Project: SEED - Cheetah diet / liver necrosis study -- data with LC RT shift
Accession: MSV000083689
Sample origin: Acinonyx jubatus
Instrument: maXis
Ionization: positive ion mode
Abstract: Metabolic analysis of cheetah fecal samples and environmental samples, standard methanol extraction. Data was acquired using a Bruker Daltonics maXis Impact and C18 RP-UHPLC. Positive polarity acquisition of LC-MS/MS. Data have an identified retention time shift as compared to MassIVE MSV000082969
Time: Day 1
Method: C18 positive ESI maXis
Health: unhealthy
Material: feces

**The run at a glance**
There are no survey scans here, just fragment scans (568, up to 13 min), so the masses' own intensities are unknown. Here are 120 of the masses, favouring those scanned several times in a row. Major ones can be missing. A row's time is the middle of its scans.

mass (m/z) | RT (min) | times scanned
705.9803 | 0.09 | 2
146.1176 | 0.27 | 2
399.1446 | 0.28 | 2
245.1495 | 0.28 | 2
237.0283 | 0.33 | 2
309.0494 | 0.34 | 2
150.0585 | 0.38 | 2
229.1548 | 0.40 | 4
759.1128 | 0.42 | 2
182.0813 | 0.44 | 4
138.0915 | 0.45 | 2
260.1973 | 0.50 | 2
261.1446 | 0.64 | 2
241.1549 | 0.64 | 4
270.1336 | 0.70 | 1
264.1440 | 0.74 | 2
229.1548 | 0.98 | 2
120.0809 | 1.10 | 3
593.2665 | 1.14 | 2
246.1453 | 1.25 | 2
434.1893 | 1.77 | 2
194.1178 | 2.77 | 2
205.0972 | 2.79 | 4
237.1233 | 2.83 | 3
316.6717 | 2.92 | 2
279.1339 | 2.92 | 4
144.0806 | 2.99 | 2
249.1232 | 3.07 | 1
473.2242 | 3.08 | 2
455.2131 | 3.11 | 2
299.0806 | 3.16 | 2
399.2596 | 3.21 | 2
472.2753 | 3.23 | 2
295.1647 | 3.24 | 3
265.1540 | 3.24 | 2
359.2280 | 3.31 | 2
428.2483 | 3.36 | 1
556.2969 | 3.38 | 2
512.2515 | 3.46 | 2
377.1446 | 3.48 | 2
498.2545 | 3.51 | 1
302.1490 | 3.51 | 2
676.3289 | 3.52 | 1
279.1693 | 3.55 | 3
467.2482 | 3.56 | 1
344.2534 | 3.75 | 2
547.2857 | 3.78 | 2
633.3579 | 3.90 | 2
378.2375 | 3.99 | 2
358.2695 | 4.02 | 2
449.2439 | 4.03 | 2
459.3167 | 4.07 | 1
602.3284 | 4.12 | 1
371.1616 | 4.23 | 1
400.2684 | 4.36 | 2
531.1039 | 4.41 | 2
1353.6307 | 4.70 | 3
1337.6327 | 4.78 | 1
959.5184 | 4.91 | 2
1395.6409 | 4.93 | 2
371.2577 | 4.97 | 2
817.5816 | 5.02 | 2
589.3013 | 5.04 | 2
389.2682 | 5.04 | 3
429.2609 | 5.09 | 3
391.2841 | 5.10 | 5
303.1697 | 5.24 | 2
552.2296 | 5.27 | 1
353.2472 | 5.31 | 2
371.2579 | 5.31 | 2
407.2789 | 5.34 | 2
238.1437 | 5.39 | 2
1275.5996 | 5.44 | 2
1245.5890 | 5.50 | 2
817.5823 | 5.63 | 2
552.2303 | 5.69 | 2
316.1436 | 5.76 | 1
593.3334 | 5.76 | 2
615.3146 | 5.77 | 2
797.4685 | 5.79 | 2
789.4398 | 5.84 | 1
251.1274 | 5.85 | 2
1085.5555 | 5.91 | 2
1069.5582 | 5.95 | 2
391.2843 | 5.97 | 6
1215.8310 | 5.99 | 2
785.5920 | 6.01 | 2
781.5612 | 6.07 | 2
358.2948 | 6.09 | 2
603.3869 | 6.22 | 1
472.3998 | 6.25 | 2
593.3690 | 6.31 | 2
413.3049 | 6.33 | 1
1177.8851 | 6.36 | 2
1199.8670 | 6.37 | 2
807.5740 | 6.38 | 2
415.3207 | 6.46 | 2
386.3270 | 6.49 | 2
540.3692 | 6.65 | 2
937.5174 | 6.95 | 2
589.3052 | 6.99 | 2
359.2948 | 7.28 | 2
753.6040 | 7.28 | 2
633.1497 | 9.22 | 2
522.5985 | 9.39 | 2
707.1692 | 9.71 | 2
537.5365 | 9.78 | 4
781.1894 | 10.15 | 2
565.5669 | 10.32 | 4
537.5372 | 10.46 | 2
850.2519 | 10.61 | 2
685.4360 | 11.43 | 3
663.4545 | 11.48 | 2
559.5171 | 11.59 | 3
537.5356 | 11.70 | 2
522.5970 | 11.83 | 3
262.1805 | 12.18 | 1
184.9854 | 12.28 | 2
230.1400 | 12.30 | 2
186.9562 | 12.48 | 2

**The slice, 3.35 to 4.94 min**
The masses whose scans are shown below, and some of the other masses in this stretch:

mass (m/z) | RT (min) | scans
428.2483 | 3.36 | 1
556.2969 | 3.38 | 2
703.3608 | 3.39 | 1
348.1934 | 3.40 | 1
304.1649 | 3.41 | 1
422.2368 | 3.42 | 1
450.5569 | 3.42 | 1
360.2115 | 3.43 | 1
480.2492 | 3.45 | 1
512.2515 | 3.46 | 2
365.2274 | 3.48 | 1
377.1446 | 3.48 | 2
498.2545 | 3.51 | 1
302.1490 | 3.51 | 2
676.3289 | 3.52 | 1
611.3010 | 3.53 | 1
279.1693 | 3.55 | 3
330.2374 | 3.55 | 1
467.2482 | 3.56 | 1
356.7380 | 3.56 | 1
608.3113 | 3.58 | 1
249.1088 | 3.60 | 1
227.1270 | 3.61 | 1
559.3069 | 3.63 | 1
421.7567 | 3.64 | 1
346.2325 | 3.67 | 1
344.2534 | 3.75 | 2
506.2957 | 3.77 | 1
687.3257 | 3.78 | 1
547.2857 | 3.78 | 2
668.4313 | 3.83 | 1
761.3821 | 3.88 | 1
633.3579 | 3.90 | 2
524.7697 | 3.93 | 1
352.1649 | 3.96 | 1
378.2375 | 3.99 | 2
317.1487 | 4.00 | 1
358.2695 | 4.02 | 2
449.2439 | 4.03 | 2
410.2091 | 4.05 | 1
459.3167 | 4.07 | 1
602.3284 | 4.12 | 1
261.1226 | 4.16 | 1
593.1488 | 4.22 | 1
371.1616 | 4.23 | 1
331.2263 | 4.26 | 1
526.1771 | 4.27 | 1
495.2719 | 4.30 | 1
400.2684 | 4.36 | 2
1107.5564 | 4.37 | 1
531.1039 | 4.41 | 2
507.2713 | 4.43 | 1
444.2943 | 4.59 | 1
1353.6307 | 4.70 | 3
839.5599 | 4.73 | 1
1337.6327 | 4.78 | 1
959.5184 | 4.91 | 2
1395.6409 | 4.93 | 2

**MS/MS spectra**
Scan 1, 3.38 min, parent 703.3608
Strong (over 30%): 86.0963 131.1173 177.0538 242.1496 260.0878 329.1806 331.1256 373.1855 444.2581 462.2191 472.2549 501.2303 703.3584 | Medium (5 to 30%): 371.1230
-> Small ions: 86.0963 C5H12N+.

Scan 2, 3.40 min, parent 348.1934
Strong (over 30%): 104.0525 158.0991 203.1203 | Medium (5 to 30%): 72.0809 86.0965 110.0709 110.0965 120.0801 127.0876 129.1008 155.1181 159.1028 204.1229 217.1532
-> [M+H]+ of C15H29N3O4S; a weak lead is Met-Val-Val, CSCCC(N)C(=O)NC(C(=O)NC(C(=O)O)C(C)C)C(C)C or something close to it. Confidence 0.55.
Assigned peaks: 72.0809: C4H10N+ | 86.0965: C5H12N+ | 104.0525: C4H10NS+ | 110.0709: C5H8N3+ | 110.0965: C7H12N+ | 120.0801: C8H10N+ | 127.0876: C6H11N2O+ | 155.1181: C8H15N2O+ | 158.0991: C8H16NS+ | 203.1203: C9H19N2OS+

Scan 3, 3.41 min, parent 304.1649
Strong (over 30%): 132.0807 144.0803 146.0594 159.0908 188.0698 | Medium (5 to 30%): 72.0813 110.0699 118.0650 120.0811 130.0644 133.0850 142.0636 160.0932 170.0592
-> [M+H]+ of C16H21N3O3; a weak lead is Val-trp, CC(C)C(N)C(=O)NC(Cc1c[nH]c2ccccc12)C(=O)O or something close to it. Confidence 0.60. Likely class: Carboxylic acids and derivatives.
Assigned peaks: 72.0813: C4H10N+ | 118.0650: C8H8N+ | 120.0811: C8H10N+ | 130.0644: C9H8N+ | 132.0807: C9H10N+ | 144.0803: C10H10N+ | 146.0594: C9H8NO+ | 159.0908: C10H11N2+ | 170.0592: C11H8NO+ | 188.0698: C11H10NO2+

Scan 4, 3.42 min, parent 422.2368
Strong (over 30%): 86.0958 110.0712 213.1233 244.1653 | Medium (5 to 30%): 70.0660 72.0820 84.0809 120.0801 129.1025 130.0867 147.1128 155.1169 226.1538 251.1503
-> Small ions: 147.1128 C6H15N2O2+, 130.0867 C6H12NO2+, 129.1025 C6H13N2O+, 120.0801 C8H10N+, 86.0958 C5H12N+, 84.0809 C5H10N+, 70.0660 C4H8N+.

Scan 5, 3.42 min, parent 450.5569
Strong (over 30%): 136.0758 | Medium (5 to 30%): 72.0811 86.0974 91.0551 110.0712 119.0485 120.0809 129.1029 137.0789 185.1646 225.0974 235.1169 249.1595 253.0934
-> Small ions: 129.1029 C6H13N2O+, 120.0809 C8H10N+, 91.0551 C7H7+, 72.0811 C4H10N+.

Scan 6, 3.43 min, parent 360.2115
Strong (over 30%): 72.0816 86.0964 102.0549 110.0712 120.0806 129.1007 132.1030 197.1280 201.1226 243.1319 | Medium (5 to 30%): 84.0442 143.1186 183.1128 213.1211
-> Likely formula C16H29N3O6 ([M+H]+, ion C16H30N3O6+). Confidence 0.90.
Assigned peaks: 72.0816: C4H10N+ | 84.0442: C4H6NO+ | 86.0964: C5H12N+ | 102.0549: C4H8NO2+ | 110.0712: C5H8N3+ | 120.0806: C8H10N+ | 143.1186: C7H15N2O+ | 183.1128: C9H15N2O2+ | 197.1280: C10H17N2O2+ | 201.1226: C9H17N2O3+

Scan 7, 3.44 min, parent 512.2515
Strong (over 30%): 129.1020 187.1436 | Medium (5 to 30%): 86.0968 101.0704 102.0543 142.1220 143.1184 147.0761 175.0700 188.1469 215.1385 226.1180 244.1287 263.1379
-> Small ions: 147.0761 C5H11N2O3+, 143.1184 C7H15N2O+, 102.0543 C4H8NO2+, 101.0704 C4H9N2O+, 86.0968 C5H12N+.

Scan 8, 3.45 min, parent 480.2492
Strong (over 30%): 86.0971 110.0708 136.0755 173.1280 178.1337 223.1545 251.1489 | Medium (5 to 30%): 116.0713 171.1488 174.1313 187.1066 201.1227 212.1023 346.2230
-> Ranked ion formulas (unconfirmed): C27H34N3O5+ 0.38. Small ions: 116.0713 C5H10NO2+, 110.0708 C5H8N3+, 86.0971 C5H12N+.

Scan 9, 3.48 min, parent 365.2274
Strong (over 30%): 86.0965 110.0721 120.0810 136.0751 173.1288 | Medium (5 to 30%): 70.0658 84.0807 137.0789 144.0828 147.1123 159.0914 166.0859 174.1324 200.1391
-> Ranked ion formulas (unconfirmed): C16H33N2O7+ 0.19. Small ions: 159.0914 C10H11N2+, 147.1123 C6H15N2O2+, 120.0810 C8H10N+, 86.0965 C5H12N+, 84.0807 C5H10N+, 70.0658 C4H8N+.

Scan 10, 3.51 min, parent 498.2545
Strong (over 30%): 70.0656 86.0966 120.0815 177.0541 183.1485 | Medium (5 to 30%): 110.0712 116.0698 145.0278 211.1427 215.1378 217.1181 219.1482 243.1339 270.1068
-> Best ion formula, uncertain: C22H36N5O8+. Confidence 0.54.
Assigned peaks: 70.0656: C4H8N+ | 86.0966: C5H12N+ | 110.0712: C5H8N3+ | 116.0698: C5H10NO2+ | 120.0815: C8H10N+ | 145.0278: C9H5O2+ | 177.0541: C10H9O3+ | 183.1485: C10H19N2O+ | 211.1427: C9H17N5O+• | 217.1181: C9H17N2O4+ | 219.1482: C13H19N2O+ | 243.1339: C11H19N2O4+ | 270.1068: C11H16N3O5+

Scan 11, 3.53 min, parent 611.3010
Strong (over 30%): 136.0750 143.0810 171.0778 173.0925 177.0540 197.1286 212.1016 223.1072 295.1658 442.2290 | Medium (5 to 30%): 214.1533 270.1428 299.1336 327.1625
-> Likely formula C27H42N6O10 ([M+H]+, ion C27H43N6O10+). Confidence 0.85. Likely class: Polypeptides.
Assigned peaks: 136.0750: C8H10NO+ | 143.0810: C6H11N2O2+ | 173.0925: C7H13N2O3+ | 177.0540: C10H9O3+ | 197.1286: C10H17N2O2+ | 212.1016: C7H12N6O2+• | 223.1072: C11H15N2O3+ | 327.1625: C9H23N6O7+ | 442.2290: C19H32N5O7+

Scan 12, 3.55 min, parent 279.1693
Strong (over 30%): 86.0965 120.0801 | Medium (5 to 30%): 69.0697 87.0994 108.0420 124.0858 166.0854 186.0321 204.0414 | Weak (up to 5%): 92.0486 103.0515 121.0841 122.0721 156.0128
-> [M+H]+ of C15H22N2O3; a weak lead is H-Ile-Phe, CCC(C)C(N)C(=O)NC(Cc1ccccc1)C(=O)O or something close to it. Confidence 0.55. Likely class: Carboxylic acids and derivatives.
Chance of each structure for C15H22N2O3 [M+H]+: H-Ile-Phe, CCC(C)C(N)C(=O)NC(Cc1ccccc1)C(=O)O: 26% | H-Leu-Phe-OH, CC(C)CC(N)C(=O)NC(Cc1ccccc1)C(=O)O: 7% | other: 67%
Assigned peaks: 69.0697: C5H9+ | 86.0965: C5H12N+ | 92.0486: C6H6N+ | 120.0801: C8H10N+ | 166.0854: C9H12NO2+

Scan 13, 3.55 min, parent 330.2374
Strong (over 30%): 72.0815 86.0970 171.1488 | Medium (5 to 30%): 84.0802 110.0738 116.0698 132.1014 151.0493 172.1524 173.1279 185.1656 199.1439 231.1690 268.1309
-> Likely formula C16H31N3O4 ([M+H]+, ion C16H32N3O4+). Confidence 0.94.
Chance of each structure for C16H31N3O4 [M+H]+: Val-Val-Leu, CC(C)CC(NC(=O)C(NC(=O)C(N)C(C)C)C(C)C)C(=O)O: 29% | Val-Val-Ile, CCC(C)C(NC(=O)C(NC(=O)C(N)C(C)C)C(C)C)C(=O)O: 18% | other: 53%
Assigned peaks: 72.0815: C4H10N+ | 84.0802: C5H10N+ | 86.0970: C5H12N+ | 116.0698: C5H10NO2+ | 132.1014: C6H14NO2+ | 151.0493: C7H7N2O2+ | 171.1488: C9H19N2O+ | 173.1279: C8H17N2O2+ | 185.1656: C10H21N2O+ | 199.1439: C10H19N2O2+ | 231.1690: C11H23N2O3+ (loss of C5H9NO)

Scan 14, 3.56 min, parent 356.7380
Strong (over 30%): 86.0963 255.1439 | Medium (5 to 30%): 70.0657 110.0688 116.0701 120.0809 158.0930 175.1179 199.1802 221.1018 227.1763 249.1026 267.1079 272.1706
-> Small ions: 120.0809 C8H10N+, 116.0701 C5H10NO2+, 86.0963 C5H12N+, 70.0657 C4H8N+.

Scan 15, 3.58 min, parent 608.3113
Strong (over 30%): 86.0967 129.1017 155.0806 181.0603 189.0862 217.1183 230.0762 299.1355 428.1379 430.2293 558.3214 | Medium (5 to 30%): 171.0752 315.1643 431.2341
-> Small ions: 86.0967 C5H12N+.

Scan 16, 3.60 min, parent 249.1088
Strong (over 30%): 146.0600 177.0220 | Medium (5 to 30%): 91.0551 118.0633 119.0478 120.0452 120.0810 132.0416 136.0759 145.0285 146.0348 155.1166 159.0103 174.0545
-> Small ions: 91.0551 C7H7+.

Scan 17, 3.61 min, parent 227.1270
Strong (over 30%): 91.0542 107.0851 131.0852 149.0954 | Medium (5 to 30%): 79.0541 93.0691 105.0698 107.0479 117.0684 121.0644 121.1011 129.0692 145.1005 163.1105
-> Neutral formula C12H18O4 ([M+H]+); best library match 12-hydroxyjasmonic acid, SMILES O=C(O)CC1CCC(=O)C1CC=CCCO.
Assigned peaks: 79.0541: C6H7+ | 91.0542: C7H7+ | 93.0691: C7H9+ | 105.0698: C8H9+ | 107.0851: C8H11+ | 121.0644: C8H9O+ | 121.1011: C9H13+ | 129.0692: C10H9+ | 131.0852: C10H11+ | 145.1005: C11H13+ | 149.0954: C10H13O+ (loss of C2H6O3)

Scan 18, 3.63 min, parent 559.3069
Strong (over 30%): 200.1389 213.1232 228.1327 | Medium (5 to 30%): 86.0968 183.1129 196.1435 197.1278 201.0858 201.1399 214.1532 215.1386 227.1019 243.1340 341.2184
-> Likely formula C24H42N6O9 ([M+H]+, ion C24H43N6O9+). Confidence 0.90.
Assigned peaks: 86.0968: C5H12N+ | 183.1129: C9H15N2O2+ | 196.1435: C10H18N3O+ | 197.1278: C10H17N2O2+ | 200.1389: C9H18N3O2+ | 213.1232: C10H17N2O3+ | 215.1386: C10H19N2O3+ | 227.1019: C10H15N2O4+ | 228.1327: C8H16N6O2+•

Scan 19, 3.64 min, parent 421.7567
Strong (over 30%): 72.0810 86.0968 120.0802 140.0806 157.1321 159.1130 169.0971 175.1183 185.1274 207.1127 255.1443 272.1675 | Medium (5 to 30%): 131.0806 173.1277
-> Small ions: 131.0806 C5H11N2O2+, 120.0802 C8H10N+, 86.0968 C5H12N+, 72.0810 C4H10N+.

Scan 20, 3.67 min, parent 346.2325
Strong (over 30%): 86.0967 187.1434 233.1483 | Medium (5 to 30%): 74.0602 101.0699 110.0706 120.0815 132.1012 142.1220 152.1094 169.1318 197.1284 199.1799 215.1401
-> [M+H]+ of C16H31N3O5; a weak lead is Thr-Leu-Ile, CCC(C)C(NC(=O)C(CC(C)C)NC(=O)C(N)C(C)O)C(=O)O or something close to it. Confidence 0.52.
Assigned peaks: 74.0602: C3H8NO+ | 86.0967: C5H12N+ | 110.0706: C5H8N3+ | 120.0815: C8H10N+ | 132.1012: C6H14NO2+ | 142.1220: C8H16NO+ | 187.1434: C9H19N2O2+ | 197.1284: C10H17N2O2+ | 199.1799: C11H23N2O+ | 215.1401: C10H19N2O3+ | 233.1483: C10H21N2O4+

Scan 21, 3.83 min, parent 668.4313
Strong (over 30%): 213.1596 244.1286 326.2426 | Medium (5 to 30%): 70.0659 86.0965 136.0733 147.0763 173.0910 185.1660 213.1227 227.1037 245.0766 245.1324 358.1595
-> Small ions: 147.0763 C5H11N2O3+, 86.0965 C5H12N+, 70.0659 C4H8N+.

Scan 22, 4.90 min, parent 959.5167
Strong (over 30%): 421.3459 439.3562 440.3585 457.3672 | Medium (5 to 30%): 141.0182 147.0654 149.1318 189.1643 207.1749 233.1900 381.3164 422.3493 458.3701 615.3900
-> [M+H]+ of C48H78O19; a weak lead is CC1OC(OC2C(OC3C(OC4CCC5(C)C(CCC6(C)C5CC=C5C7CC(C)(CO)CC(O)C7(C)CCC56C)C4(C)CO)OC(C(=O)O)C(O)C3O)OC(CO)C(O)C2O)C(O)C(O)C1O or something close to it. Confidence 0.53.
Chance of each structure for C48H78O19 [M+H]+: CC1OC(OC2C(OC3C(OC4CCC5(C)C(CCC6(C)C5CC=C5C7CC(C)(CO)CC(O)C7(C)CCC56C)C4(C)CO)OC(C(=O)O)C(O)C3O)OC(CO)C(O)C2O)C(O)C(O)C1O: 26% | soyasaponin A3, CC1OC(OC2C(OC3C(OC4CCC5(C)C(CCC6(C)C5CC=C5C7CC(C)(C)C(O)C(O)C7(C)CCC56C)C4(C)CO)OC(C(=O)O)C(O)C3O)OC(CO)C(O)C2O)C(O)C(O)C1O: 11% | CC1OC(OC2C(OC3C(OC4CCC5(C)C(CCC6(C)C5CC=C5C7CC(C)(CO)C(C)C(O)C7(C)CCC56C)C4CO)OC(C(=O)O)C(O)C3O)OC(CO)C(O)C2O)C(O)C(O)C1O: 5% | other: 58%
Assigned peaks: 141.0182: C6H5O4+ | 147.0654: C6H11O4+ | 149.1318: C11H17+ | 189.1643: C14H21+ | 207.1749: C14H23O+ | 233.1900: C16H25O+ | 381.3164: C27H41O+ | 421.3459: C30H45O+ | 439.3562: C30H47O2+ | 457.3672: C30H49O3+ | 615.3900: C36H55O8+

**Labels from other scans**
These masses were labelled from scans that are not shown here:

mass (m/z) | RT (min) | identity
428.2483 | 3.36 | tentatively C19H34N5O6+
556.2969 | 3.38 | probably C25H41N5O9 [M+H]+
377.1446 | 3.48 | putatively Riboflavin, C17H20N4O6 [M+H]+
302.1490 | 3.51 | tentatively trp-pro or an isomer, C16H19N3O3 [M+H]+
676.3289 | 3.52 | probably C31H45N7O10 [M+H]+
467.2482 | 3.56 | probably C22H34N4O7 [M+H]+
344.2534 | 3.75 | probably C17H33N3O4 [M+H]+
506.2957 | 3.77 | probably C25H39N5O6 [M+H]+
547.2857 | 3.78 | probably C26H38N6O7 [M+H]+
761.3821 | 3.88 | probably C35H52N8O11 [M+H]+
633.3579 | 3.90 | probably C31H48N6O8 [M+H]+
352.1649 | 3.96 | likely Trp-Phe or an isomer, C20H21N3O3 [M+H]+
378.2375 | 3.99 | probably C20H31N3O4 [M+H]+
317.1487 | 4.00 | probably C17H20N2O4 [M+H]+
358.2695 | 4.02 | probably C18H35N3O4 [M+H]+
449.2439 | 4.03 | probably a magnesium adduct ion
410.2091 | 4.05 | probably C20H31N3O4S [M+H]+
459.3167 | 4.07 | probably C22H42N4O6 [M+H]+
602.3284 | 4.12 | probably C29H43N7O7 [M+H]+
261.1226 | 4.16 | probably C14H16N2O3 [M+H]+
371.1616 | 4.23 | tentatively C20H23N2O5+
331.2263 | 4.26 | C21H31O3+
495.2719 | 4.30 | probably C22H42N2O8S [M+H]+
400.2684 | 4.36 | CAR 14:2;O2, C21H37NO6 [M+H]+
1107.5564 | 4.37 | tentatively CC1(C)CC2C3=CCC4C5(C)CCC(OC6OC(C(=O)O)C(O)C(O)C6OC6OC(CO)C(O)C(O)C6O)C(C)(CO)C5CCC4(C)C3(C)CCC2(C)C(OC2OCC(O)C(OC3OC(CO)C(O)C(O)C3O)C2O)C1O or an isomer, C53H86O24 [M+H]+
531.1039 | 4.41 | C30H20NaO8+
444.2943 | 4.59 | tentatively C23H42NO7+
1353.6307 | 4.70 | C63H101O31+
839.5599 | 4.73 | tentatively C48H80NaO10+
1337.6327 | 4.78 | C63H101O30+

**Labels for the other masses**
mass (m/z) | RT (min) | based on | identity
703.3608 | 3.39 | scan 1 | unknown
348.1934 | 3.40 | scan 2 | tentatively Met-Val-Val or an isomer, C15H29N3O4S [M+H]+
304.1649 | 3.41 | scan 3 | tentatively Val-trp or an isomer, C16H21N3O3 [M+H]+
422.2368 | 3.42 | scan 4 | unknown
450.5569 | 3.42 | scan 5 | unknown
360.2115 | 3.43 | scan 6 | probably C16H29N3O6 [M+H]+
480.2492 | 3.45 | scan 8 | unknown
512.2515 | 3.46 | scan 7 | unknown
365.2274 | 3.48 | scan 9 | unknown
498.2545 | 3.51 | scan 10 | tentatively C22H36N5O8+
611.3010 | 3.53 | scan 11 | probably C27H42N6O10 [M+H]+
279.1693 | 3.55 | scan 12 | tentatively H-Ile-Phe or an isomer, C15H22N2O3 [M+H]+
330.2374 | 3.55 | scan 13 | probably C16H31N3O4 [M+H]+
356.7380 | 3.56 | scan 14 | unknown
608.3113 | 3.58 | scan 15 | unknown
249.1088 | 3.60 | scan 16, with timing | probably [M+Na]+ of the molecule that gives 227.1270 (putatively 12-hydroxyjasmonic acid)
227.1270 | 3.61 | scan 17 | putatively 12-hydroxyjasmonic acid, C12H18O4 [M+H]+
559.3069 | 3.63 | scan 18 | probably C24H42N6O9 [M+H]+
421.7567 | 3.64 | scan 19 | unknown
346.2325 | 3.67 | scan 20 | tentatively Thr-Leu-Ile or an isomer, C16H31N3O5 [M+H]+
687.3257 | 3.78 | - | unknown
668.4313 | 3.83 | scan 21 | unknown
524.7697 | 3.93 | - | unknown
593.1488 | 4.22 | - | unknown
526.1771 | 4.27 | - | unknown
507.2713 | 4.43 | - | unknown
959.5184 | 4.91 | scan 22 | tentatively CC1OC(OC2C(OC3C(OC4CCC5(C)C(CCC6(C)C5CC=C5C7CC(C)(CO)CC(O)C7(C)CCC56C)C4(C)CO)OC(C(=O)O)C(O)C3O)OC(CO)C(O)C2O)C(O)C(O)C1O or an isomer, C48H78O19 [M+H]+
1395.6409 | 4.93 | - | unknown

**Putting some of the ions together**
- At 3.61 min, 2 masses probably come from one molecule, putatively 12-hydroxyjasmonic acid (C12H18O4): 227.1270 [M+H]+ and 249.1088 [M+Na]+.